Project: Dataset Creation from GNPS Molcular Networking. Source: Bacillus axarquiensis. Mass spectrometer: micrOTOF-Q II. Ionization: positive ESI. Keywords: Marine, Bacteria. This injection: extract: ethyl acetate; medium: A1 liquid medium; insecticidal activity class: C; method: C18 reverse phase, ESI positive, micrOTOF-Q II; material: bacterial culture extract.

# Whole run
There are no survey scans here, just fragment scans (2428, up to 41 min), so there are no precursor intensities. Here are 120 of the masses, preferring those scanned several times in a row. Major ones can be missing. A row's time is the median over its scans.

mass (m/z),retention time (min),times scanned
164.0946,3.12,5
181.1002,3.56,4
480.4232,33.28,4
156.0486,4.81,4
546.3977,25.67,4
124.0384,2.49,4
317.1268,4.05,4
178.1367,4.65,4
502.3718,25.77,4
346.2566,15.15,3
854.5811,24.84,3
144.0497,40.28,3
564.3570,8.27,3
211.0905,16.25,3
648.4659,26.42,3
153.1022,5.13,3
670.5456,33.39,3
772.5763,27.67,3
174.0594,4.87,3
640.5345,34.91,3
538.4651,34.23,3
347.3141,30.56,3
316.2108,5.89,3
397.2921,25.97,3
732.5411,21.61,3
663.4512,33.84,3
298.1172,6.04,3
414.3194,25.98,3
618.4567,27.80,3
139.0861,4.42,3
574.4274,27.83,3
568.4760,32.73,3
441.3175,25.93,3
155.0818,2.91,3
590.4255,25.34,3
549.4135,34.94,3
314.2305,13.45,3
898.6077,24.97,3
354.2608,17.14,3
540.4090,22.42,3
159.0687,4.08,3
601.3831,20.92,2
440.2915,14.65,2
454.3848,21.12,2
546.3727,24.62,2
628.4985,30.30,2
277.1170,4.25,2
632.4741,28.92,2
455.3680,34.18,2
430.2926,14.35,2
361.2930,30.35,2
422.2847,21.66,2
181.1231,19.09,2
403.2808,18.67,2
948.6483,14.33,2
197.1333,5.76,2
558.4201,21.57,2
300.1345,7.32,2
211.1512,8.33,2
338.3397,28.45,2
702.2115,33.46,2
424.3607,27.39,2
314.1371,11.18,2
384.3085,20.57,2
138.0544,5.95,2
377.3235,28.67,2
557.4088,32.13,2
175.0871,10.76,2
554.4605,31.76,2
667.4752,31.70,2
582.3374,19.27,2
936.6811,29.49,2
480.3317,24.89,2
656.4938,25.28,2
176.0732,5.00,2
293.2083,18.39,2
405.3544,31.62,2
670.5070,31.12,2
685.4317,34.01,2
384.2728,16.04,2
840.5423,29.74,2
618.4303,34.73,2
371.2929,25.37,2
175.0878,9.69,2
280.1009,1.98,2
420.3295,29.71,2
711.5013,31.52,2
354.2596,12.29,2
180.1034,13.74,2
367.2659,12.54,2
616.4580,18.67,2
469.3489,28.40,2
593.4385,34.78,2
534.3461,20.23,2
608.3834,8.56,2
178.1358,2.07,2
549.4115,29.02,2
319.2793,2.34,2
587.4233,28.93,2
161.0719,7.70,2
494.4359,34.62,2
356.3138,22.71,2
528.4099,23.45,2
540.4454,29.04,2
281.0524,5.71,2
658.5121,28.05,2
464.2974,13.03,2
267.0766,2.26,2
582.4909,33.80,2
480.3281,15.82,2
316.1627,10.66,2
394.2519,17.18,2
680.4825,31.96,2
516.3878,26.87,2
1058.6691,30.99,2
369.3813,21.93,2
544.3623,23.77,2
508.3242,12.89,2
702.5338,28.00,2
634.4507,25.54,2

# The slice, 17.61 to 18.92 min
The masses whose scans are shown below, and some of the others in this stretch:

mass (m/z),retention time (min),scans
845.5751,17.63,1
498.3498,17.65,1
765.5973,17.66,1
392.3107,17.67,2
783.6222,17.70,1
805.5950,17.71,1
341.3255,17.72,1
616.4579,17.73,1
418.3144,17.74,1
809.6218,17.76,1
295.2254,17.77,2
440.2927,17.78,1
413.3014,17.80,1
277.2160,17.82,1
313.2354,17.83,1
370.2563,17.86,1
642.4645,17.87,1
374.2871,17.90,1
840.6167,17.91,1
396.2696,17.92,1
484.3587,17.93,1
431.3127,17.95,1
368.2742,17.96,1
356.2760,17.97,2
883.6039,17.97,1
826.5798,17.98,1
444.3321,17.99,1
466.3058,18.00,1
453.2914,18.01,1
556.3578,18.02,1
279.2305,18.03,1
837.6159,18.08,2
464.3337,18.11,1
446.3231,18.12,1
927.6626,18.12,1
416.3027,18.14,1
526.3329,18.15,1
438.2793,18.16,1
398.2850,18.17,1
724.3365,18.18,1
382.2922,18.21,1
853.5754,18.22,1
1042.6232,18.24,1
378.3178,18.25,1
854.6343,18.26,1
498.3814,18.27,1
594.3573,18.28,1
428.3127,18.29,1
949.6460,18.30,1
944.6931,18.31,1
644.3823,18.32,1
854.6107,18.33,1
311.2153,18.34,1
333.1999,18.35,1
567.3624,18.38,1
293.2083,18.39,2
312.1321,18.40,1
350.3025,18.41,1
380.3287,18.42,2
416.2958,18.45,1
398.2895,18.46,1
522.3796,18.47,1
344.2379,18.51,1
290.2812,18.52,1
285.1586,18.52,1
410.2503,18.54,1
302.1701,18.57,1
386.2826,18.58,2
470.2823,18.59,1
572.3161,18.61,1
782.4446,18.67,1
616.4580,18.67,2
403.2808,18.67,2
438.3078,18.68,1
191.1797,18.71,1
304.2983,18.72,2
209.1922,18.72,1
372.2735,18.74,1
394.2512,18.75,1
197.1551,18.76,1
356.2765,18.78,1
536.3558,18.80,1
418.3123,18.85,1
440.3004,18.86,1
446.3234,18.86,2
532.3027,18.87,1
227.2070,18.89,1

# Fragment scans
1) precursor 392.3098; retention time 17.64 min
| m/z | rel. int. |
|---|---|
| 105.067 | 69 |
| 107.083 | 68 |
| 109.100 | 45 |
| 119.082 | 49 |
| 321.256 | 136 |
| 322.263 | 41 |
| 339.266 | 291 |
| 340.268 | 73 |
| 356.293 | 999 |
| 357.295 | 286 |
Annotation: Ion C24H42NO3+, likely [M+H]+ of C24H41NO3; structure open. Class: Steroids and steroid derivatives.
Peak formulas, by exact mass: 109.100 = C8H13+ | 321.256 = C24H33+ | 339.266 = C24H35O+ (loss of 2 H2O + NH3) | 356.293 = C24H38NO+ (loss of 2 H2O)
Ranked candidates for C24H41NO3 [M+H]+: 24% CC(CCC(N)=O)C1CCC2C3CCC4CC(O)CCC4(C)C3CC(O)C12C | 11% CC(CCC(N)=O)C1CCC2C3C(O)CC4CC(O)CCC4(C)C3CCC12C | 4% CC(CCC(N)=O)C1CCC2C3CC(O)C4CC(O)CCC4(C)C3CCC12C (in silico) | 61% something else

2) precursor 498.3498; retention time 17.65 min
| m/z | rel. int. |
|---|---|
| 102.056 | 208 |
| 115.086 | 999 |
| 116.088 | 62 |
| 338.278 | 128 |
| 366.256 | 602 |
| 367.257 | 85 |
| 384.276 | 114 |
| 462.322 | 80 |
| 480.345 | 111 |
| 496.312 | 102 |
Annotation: Low-mass fragments fit 115.086 C5H11N2O+, 102.056 C4H8NO2+.

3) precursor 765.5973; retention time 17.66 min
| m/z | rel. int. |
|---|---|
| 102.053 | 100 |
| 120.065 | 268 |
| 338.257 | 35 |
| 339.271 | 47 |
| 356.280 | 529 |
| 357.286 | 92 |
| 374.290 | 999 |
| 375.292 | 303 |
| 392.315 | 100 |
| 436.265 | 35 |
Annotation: Low-mass fragments fit 120.065 C4H10NO3+, 102.053 C4H8NO2+.

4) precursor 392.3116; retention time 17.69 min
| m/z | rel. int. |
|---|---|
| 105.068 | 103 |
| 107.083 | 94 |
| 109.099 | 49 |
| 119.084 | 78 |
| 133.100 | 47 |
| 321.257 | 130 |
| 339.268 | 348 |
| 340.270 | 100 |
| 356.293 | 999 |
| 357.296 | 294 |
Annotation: Ion C24H42NO3+, likely [M+H]+ of C24H41NO3; structure open. Class: Steroids and steroid derivatives.
Peak formulas, by exact mass: 105.068 = C8H9+ | 109.099 = C8H13+ | 119.084 = C9H11+ | 133.100 = C10H13+ | 321.257 = C24H33+ | 339.268 = C24H35O+ (loss of 2 H2O + NH3) | 356.293 = C24H38NO+ (loss of 2 H2O)
Ranked candidates for C24H41NO3 [M+H]+: 24% CC(CCC(N)=O)C1CCC2C3CCC4CC(O)CCC4(C)C3CC(O)C12C | 11% CC(CCC(N)=O)C1CCC2C3C(O)CC4CC(O)CCC4(C)C3CCC12C | 4% CC(CCC(N)=O)C1CCC2C3CC(O)C4CC(O)CCC4(C)C3CCC12C (in silico) | 61% something else

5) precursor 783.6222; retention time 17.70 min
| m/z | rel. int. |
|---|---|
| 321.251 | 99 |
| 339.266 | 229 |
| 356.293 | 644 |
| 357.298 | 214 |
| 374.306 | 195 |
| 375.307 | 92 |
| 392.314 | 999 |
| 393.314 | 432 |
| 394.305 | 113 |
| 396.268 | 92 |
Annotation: Best ion formula, uncertain: C48H83N2O6+.
Peak formulas, by exact mass: 321.251 = C19H33N2O2+ | 356.293 = C24H38NO+ | 374.306 = C24H40NO2+ | 392.314 = C24H42NO3+

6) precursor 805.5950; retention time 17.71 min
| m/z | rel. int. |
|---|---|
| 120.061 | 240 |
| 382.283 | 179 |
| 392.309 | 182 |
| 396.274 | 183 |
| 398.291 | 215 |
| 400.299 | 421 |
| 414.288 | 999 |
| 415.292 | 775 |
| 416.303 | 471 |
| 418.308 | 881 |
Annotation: Comes out with scan 1, and the two masses fit one molecule, C24H41NO3, as [M+H]+ there and [2M+Na]+ here. The ion is then C48H82N2NaO6+.
Peak formulas, by exact mass: 392.309 = C22H43NNaO3+

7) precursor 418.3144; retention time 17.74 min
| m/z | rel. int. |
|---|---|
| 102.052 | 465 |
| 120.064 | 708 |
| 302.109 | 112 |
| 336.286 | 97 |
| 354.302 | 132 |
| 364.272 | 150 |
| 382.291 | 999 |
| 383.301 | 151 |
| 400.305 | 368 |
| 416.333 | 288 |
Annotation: Ion C22H44NO6+, likely [M+H]+ of C22H43NO6; structure open.
Peak formulas, by exact mass: 120.064 = C4H10NO3+ | 336.286 = C21H38NO2+ | 354.302 = C21H40NO3+ (loss of CH2O2 + H2O) | 364.272 = C18H38NO6+ (loss of C4H6) | 382.291 = C22H40NO4+ (loss of 2 H2O) | 400.305 = C22H42NO5+ (loss of H2O)
Ranked candidates for C22H43NO6 [M+H]+: 19% 2-(9,10-dihydroxyoctadecanoylamino)-3-hydroxybutanoic acid, CCCCCCCCC(O)C(O)CCCCCCCC(=O)NC(C(=O)O)C(C)O | 81% something else

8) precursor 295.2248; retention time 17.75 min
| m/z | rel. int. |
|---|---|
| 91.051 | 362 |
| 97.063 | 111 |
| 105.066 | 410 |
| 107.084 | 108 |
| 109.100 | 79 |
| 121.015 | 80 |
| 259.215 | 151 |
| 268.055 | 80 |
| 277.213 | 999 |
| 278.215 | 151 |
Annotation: Best ion formula, uncertain: C18H31O3+.
Peak formulas, by exact mass: 97.063 = C6H9O+ (loss of C12H22O2) | 107.084 = C8H11+ (loss of C10H20O3) | 109.100 = C8H13+ (loss of C10H18O3) | 277.213 = C18H29O2+ (loss of H2O)

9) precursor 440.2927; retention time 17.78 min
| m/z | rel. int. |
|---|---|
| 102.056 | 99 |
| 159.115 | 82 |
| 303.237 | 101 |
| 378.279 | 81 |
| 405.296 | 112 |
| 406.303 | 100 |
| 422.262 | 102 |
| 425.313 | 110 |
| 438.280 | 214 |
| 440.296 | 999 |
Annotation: Best ion formula, uncertain: C22H43NNaO6+. Another ion of the same compound would help confirm this.

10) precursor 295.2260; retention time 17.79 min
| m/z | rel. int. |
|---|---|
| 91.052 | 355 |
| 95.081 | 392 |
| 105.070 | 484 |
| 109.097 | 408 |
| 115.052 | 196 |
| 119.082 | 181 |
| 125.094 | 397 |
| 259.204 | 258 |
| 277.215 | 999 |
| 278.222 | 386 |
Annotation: Composition C18H31O3+; not identified further. Some main peaks are unassigned, so the spectrum may be mixed.

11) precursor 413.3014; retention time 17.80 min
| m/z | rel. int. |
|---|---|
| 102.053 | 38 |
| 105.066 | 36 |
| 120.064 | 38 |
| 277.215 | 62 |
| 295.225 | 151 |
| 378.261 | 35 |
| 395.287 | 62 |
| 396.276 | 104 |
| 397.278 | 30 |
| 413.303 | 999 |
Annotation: Mass differences fit NH3 to 396.276. Candidate ion formulas, none certain: C22H41N2O5+ 0.62. Under C22H41N2O5+: assigned ions: 396.276 C22H38NO5+, 395.287 C22H39N2O4+, 378.261 C22H36NO4+, 277.215 C18H29O2+, 120.064 C4H10NO3+, 105.066 C3H9N2O2+.

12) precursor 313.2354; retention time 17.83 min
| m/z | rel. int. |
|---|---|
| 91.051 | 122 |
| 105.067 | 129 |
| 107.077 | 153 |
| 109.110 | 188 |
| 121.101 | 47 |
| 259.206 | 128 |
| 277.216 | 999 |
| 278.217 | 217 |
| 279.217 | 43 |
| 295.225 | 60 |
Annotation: Ion C18H33O4+, likely [M+H]+ of C18H32O4; structure open.
Peak formulas, by exact mass: 121.101 = C9H13+ (loss of C9H20O4) | 259.206 = C18H27O+ (loss of 3 H2O) | 277.216 = C18H29O2+ (loss of 2 H2O) | 295.225 = C18H31O3+ (loss of H2O)

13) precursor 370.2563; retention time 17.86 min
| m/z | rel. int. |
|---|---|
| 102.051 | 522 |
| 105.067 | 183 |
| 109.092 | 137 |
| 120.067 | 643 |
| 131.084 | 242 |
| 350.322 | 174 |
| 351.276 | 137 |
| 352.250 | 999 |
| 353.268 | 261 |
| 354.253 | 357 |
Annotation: Best ion formula, uncertain: C20H36NO5+.

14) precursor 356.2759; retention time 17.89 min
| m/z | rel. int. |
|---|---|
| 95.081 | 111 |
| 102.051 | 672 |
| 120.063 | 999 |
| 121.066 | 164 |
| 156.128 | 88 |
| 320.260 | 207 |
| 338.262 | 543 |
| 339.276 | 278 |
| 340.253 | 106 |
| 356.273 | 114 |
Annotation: Ion C20H38NO4+, likely [M+H]+ of C20H37NO4; structure open.

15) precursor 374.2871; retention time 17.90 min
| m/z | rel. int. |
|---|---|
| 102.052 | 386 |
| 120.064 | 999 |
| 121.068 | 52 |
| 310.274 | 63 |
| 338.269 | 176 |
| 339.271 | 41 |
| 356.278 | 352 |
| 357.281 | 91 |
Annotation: Ion C20H40NO5+, likely [M+H]+ of C20H39NO5; structure open. Class: Carboxylic acids and derivatives.
Peak formulas, by exact mass: 120.064 = C4H10NO3+ | 310.274 = C19H36NO2+ (loss of CH2O2 + H2O) | 338.269 = C20H36NO3+ (loss of 2 H2O) | 356.278 = C20H38NO4+ (loss of H2O)

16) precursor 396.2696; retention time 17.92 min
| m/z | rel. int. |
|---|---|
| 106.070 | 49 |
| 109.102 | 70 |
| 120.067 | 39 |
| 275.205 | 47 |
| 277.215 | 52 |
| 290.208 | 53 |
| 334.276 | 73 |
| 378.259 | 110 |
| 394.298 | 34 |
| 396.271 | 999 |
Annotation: Composition C20H39NNaO5+; not identified further. Another ion of the same compound would help confirm this.

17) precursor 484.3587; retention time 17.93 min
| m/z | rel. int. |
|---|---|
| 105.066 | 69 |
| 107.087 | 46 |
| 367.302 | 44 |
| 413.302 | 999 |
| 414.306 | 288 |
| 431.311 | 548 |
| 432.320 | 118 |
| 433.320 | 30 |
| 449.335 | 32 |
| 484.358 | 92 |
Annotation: Ion C27H50NO6+, likely [M+NH4]+ of C27H46O6; structure open. Class: Steroids and steroid derivatives.
Peak formulas, by exact mass: 413.302 = C27H41O3+ | 431.311 = C27H43O4+ (loss of 2 H2O + NH3) | 484.358 = C27H50NO6+ precursor
Ranked candidates for C27H46O6 [M+NH4]+: 29% CC(CCC(O)C(C)C(=O)O)C1CCC2C3C(O)CC4CC(O)CCC4(C)C3CC(O)C12C | 9% CC(CCCC(C)(O)C(=O)O)C1CCC2C3C(O)CC4CC(O)CCC4(C)C3CC(O)C12C | 8% CC(CC(O)CC(C)C1CCC2C3C(O)CC4CC(O)CCC4(C)C3CC(O)C12C)C(=O)O | 7% CC(CCCC(C)C1CCC2C3C(O)C(O)C4CC(O)CCC4(C)C3CC(O)C12C)C(=O)O | 5% CC(CCCC(CO)C(=O)O)C1CCC2C3C(O)CC4CC(O)CCC4(C)C3CC(O)C12C | 42% something else

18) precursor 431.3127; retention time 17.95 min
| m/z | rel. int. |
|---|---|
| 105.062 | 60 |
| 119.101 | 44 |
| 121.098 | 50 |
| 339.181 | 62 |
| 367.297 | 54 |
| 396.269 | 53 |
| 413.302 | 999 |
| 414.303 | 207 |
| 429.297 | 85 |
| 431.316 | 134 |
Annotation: Elutes with scan 17, and together they fit one molecule, C27H46O6, as [M+NH4]+ there and [M+H-2H2O]+ here. So this ion is probably C27H43O4+.
Peak formulas, by exact mass: 367.297 = C26H39O+ (loss of CH2O2 + H2O) | 413.302 = C27H41O3+ (loss of H2O) | 431.316 = C27H43O4+ precursor

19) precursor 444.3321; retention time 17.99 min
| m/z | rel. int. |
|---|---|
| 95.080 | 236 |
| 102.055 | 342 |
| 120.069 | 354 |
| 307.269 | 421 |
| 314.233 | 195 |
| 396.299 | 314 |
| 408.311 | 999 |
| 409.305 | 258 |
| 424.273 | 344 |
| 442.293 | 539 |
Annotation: Mass differences fit 2 H2O to 408.311. Low-mass fragments fit 102.055 C4H8NO2+.

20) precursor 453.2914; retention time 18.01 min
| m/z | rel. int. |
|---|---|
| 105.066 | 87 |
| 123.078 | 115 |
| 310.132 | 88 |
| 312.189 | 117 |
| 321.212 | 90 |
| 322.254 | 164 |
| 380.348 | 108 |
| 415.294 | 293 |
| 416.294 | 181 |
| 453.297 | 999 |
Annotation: Best ion formula, uncertain: C27H42NaO4+. Another ion of the same compound would help confirm this.

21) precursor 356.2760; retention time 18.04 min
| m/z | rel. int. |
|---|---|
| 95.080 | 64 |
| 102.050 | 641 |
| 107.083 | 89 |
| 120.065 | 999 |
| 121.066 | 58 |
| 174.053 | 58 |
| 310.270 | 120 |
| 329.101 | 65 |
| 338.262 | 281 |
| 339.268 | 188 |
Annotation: Appears at about the same time as scan 15, and together they fit one molecule, C20H39NO5, as [M+H]+ there and [M+H-H2O]+ here. That would make the ion C20H38NO4+.
Peak formulas, by exact mass: 120.065 = C4H10NO3+ | 310.270 = C19H36NO2+ (loss of CH2O2)

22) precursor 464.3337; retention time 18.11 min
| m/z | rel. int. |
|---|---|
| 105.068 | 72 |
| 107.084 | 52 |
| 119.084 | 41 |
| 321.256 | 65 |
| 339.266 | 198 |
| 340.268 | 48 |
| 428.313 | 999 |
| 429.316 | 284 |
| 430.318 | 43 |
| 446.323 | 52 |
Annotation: Likely CC(CCC(=O)NCCC(=O)O)C1CCC2C3CCC4CC(O)CCC4(C)C3CC(O)C12C or a close isomer (C27H45NO5, [M+H]+). Class: Steroids and steroid derivatives.
Peak formulas, by exact mass: 105.068 = C8H9+ | 107.084 = C8H11+ | 119.084 = C9H11+ | 321.256 = C24H33+ | 339.266 = C24H35O+ | 428.313 = C27H42NO3+ (loss of 2 H2O) | 446.323 = C27H44NO4+ (loss of H2O)

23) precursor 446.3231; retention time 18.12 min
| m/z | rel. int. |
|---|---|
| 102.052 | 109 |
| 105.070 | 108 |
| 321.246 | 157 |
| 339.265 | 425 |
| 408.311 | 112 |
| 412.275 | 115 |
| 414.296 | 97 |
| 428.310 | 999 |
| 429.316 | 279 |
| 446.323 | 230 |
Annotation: Elutes with scan 22, and together they fit one molecule, C27H45NO5, as [M+H]+ there and [M+H-H2O]+ here. That would make the ion C27H44NO4+.
Peak formulas, by exact mass: 105.070 = C8H9+ | 339.265 = C24H35O+ (loss of C3H9NO3) | 408.311 = C24H42NO4+ (loss of C3H2) | 414.296 = C26H40NO3+ (loss of CH4O) | 428.310 = C27H42NO3+ (loss of H2O) | 446.323 = C27H44NO4+ precursor

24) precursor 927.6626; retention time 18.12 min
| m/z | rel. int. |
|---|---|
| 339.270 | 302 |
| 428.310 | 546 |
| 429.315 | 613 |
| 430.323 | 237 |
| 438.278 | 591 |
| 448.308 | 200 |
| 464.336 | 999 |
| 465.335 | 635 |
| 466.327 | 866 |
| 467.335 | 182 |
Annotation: Elutes with scan 22, and the two masses fit one molecule, C27H45NO5, as [M+H]+ there and [2M+H]+ here. The ion is then C54H91N2O10+.
Peak formulas, by exact mass: 339.270 = C24H35O+ | 438.278 = C31H36NO+ | 464.336 = C27H46NO5+ | 466.327 = C30H44NO3+

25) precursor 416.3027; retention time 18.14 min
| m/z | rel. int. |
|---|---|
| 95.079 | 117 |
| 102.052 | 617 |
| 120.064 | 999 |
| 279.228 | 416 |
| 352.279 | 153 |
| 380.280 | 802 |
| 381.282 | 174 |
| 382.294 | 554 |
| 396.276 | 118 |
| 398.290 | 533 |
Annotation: Best ion formula, uncertain: C22H42NO6+. A better scan would help confirm this.
Peak formulas, by exact mass: 120.064 = C4H10NO3+ | 279.228 = C18H31O2+ (loss of C4H11NO4) | 352.279 = C21H38NO3+ (loss of CH2O2 + H2O) | 380.280 = C22H38NO4+ (loss of 2 H2O) | 398.290 = C22H40NO5+ (loss of H2O)

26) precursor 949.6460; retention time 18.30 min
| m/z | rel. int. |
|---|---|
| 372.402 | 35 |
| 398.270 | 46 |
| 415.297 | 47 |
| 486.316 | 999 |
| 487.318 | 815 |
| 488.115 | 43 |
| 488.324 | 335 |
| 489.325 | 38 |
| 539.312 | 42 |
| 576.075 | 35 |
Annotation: Composition C54H90N2NaO10+; not identified further.

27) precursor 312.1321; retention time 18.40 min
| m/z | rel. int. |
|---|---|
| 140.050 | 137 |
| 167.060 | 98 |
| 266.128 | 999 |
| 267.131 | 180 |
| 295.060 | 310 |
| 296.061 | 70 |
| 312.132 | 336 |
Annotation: Ion C17H18N3O3+, likely [M+H]+ of C17H17N3O3; structure open.
Peak formulas, by exact mass: 140.050 = C10H6N+ (loss of C7H12N2O3) | 167.060 = C11H7N2+ (loss of C6H11NO3) | 266.128 = C16H16N3O+ (loss of CH2O2) | 312.132 = C17H18N3O3+ precursor
Ranked candidates for C17H17N3O3 [M+H]+: 46% CC(C)C(NC(=O)c1cc2c(cn1)[nH]c1ccccc12)C(=O)O | 54% something else

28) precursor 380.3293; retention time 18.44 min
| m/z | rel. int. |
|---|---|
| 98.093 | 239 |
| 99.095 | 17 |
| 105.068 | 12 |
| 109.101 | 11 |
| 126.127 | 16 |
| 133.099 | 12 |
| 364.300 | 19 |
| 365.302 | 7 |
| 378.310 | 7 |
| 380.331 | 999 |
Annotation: Composition C27H42N+; not identified further.

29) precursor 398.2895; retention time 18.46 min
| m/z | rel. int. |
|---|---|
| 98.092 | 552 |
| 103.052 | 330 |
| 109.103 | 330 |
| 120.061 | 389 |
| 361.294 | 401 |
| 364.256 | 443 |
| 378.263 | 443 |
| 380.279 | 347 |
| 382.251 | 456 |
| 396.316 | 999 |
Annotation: Best ion formula, uncertain: C22H40NO5+. Another ion of the same compound would help confirm this.

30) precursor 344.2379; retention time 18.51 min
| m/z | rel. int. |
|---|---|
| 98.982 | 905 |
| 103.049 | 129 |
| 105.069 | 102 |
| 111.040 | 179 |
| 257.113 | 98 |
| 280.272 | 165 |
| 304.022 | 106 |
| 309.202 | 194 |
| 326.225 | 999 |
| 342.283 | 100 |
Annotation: Mass differences fit H2O to 326.225, H2O + NH3 to 309.202.

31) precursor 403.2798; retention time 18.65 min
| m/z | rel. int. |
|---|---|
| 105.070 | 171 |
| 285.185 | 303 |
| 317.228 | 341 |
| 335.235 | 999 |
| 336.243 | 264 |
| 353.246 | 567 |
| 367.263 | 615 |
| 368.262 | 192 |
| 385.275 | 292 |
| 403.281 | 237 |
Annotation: Best ion formula, uncertain: C25H39O4+. A better scan would help confirm this.
Peak formulas, by exact mass: 105.070 = C8H9+ | 285.185 = C19H25O2+ (loss of C6H14O2) | 317.228 = C24H29+ | 335.235 = C24H31O+ | 353.246 = C24H33O2+ | 367.263 = C25H35O2+ (loss of 2 H2O) | 385.275 = C25H37O3+ (loss of H2O) | 403.281 = C25H39O4+ precursor

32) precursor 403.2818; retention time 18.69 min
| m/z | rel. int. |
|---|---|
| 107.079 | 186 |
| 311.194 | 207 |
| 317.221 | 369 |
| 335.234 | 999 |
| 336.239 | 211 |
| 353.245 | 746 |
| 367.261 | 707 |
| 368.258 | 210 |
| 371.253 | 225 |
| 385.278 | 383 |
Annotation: Best ion formula, uncertain: C25H39O4+. Class: Steroids and steroid derivatives.
Peak formulas, by exact mass: 335.234 = C24H31O+ | 353.245 = C24H33O2+ | 367.261 = C25H35O2+ (loss of 2 H2O) | 371.253 = C24H35O3+ (loss of CH4O)

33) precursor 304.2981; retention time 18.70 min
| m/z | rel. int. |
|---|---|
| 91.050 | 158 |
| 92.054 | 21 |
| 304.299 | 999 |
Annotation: Composition C21H38N+; not identified further. A better scan would help confirm this.

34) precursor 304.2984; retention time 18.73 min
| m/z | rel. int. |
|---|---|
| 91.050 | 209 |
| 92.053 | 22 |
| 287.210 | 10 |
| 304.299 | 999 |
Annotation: Best ion formula, uncertain: C21H38N+.

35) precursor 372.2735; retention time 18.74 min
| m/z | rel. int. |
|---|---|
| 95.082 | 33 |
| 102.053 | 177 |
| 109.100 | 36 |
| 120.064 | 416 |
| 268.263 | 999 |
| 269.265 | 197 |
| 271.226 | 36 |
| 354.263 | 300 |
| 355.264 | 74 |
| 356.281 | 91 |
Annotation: Ion C20H38NO5+, likely [M+H]+ of C20H37NO5; structure open.
Peak formulas, by exact mass: 120.064 = C4H10NO3+ | 268.263 = C17H34NO+ (loss of C3H4O4) | 354.263 = C20H36NO4+ (loss of H2O)

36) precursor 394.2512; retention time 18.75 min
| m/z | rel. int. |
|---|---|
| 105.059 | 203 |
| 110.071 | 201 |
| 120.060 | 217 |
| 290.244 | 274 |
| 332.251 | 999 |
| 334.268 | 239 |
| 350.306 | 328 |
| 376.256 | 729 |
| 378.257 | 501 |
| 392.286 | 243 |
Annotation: Composition C20H37NNaO5+; not identified further. Another ion of the same compound would help confirm this.

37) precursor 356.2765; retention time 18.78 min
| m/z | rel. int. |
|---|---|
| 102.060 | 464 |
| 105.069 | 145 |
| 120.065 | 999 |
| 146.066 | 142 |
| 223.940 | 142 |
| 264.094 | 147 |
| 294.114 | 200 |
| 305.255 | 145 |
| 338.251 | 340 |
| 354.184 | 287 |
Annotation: Best ion formula, uncertain: C20H38NO4+. Another ion of the same compound would help confirm this. Some main peaks are unassigned, so the spectrum may be mixed.

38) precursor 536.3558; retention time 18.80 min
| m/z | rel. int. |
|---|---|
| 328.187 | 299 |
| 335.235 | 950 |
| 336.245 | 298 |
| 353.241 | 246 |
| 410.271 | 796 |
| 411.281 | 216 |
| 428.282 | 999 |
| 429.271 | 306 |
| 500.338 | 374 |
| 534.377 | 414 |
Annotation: Best ion formula, uncertain: C30H50NO7+. A better scan would help confirm this. Some main peaks are unassigned, so the spectrum may be mixed.

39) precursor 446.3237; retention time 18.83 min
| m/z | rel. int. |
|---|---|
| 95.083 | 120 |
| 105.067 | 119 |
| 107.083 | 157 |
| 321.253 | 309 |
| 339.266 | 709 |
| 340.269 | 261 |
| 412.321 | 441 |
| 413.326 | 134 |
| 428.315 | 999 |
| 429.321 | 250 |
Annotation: Composition C27H44NO4+; not identified further.
Peak formulas, by exact mass: 321.253 = C24H33+ | 339.266 = C24H35O+ (loss of C3H9NO3) | 428.315 = C27H42NO3+ (loss of H2O)

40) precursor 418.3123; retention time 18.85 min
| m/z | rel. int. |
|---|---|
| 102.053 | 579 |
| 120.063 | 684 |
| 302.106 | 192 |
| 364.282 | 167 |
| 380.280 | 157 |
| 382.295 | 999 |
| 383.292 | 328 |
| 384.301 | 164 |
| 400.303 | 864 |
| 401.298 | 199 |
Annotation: Best ion formula, uncertain: C22H44NO6+.
Peak formulas, by exact mass: 102.053 = C4H8NO2+ | 120.063 = C4H10NO3+ | 364.282 = C22H38NO3+ (loss of 3 H2O) | 382.295 = C22H40NO4+ (loss of 2 H2O) | 400.303 = C22H42NO5+ (loss of H2O)

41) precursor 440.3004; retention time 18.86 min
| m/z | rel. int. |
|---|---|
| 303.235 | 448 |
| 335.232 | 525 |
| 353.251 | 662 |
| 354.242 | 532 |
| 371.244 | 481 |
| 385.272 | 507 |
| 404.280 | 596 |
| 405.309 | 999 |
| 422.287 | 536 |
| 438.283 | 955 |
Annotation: Mass differences fit H2O to 422.287, 2 H2O to 404.280.

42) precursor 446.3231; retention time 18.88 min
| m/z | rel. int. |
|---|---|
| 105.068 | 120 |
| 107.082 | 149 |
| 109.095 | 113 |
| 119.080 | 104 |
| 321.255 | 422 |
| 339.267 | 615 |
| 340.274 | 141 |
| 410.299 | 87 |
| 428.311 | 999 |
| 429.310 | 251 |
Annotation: Composition C27H44NO4+; not identified further. Class: Steroids and steroid derivatives.
Peak formulas, by exact mass: 105.068 = C8H9+ | 321.255 = C24H33+ | 339.267 = C24H35O+ (loss of C3H9NO3) | 410.299 = C27H40NO2+ (loss of 2 H2O) | 428.311 = C27H42NO3+ (loss of H2O)

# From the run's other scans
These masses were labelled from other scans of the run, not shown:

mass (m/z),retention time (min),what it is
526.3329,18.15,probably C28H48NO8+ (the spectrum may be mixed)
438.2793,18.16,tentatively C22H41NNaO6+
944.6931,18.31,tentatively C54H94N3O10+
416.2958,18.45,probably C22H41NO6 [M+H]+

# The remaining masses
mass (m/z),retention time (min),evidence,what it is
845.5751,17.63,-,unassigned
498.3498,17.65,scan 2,unassigned
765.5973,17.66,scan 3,unassigned
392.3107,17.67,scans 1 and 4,probably C24H41NO3 [M+H]+
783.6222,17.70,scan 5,tentatively C48H83N2O6+
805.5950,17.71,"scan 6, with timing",probably [2M+Na]+ of the molecule that gives 392.3107 (C24H41NO3)
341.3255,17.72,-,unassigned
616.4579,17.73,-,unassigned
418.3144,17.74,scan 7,probably C22H43NO6 [M+H]+
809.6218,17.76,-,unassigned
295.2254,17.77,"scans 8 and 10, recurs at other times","tentatively C18H31O3+ (perhaps background, or a peak's tail)"
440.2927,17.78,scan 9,tentatively C22H43NNaO6+
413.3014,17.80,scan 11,unassigned
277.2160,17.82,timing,probably [M+H-2H2O]+ of the molecule that gives 313.2354 (C18H32O4)
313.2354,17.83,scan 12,probably C18H32O4 [M+H]+
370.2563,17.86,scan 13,tentatively C20H36NO5+
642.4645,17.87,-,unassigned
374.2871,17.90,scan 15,probably C20H39NO5 [M+H]+
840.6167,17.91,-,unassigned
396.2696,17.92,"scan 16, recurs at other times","probably C20H39NNaO5+ (perhaps background, or a peak's tail)"
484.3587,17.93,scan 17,probably C27H46O6 [M+NH4]+
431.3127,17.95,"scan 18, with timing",probably [M+H-2H2O]+ of the molecule that gives 484.3587 (C27H46O6)
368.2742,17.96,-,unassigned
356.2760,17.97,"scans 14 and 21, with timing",probably [M+H-H2O]+ of the molecule that gives 374.2871 (C20H39NO5)
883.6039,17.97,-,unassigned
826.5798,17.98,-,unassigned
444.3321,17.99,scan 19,unassigned
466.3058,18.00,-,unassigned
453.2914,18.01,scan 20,tentatively C27H42NaO4+
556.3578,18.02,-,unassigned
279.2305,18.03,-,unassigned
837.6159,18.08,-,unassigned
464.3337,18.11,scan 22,"likely CC(CCC(=O)NCCC(=O)O)C1CCC2C3CCC4CC(O)CCC4(C)C3CC(O)C12C or an isomer, C27H45NO5 [M+H]+"
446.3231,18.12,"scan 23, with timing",probably [M+H-H2O]+ of the molecule that gives 464.3337 (C27H45NO5)
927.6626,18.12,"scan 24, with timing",probably [2M+H]+ of the molecule that gives 464.3337 (C27H45NO5)
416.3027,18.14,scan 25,tentatively C22H42NO6+
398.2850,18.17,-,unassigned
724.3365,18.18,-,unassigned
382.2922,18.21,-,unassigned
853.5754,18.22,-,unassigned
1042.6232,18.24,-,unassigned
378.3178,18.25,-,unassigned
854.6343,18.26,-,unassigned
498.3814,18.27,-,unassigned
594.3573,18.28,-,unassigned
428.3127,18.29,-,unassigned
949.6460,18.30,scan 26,C54H90N2NaO10+
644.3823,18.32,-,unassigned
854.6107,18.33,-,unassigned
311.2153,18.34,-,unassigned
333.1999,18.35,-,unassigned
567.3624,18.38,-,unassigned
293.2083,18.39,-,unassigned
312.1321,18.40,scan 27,probably C17H17N3O3 [M+H]+
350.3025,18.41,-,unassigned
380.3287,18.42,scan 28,probably C27H42N+
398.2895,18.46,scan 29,tentatively C22H40NO5+
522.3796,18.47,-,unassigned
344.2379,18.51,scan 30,unassigned
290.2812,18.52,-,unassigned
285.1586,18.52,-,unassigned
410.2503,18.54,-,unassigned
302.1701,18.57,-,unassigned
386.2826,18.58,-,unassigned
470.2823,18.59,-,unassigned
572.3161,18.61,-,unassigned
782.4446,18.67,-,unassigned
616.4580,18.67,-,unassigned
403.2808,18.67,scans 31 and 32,tentatively C25H39O4+
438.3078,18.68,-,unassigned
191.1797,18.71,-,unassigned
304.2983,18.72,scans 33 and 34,probably C21H38N+
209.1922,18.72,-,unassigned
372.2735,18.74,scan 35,probably C20H37NO5 [M+H]+
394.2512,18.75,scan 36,probably C20H37NNaO5+
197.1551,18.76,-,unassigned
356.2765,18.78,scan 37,tentatively C20H38NO4+ (the spectrum may be mixed)
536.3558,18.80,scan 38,tentatively C30H50NO7+ (the spectrum may be mixed)
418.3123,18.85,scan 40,tentatively C22H44NO6+
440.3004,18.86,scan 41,unassigned
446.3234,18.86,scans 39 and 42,C27H44NO4+
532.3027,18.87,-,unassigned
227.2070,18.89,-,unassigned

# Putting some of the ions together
- At 17.67 min, 2 masses probably come from one molecule, C24H41NO3: 392.3107 [M+H]+ and 805.5950 [2M+Na]+.
- At 17.83 min, 2 masses probably come from one molecule, C18H32O4: 313.2354 [M+H]+ and 277.2160 [M+H-2H2O]+.
- At 17.90 min, 2 masses probably come from one molecule, C20H39NO5: 374.2871 [M+H]+ and 356.2760 [M+H-H2O]+.
- At 17.93 min, 2 masses probably come from one molecule, C27H46O6: 484.3587 [M+NH4]+ and 431.3127 [M+H-2H2O]+.
- At 18.11 min, 3 masses probably come from one molecule, likely CC(CCC(=O)NCCC(=O)O)C1CCC2C3CCC4CC(O)CCC4(C)C3CC(O)C12C or an isomer (C27H45NO5): 464.3337 [M+H]+, 446.3231 [M+H-H2O]+ and 927.6626 [2M+H]+.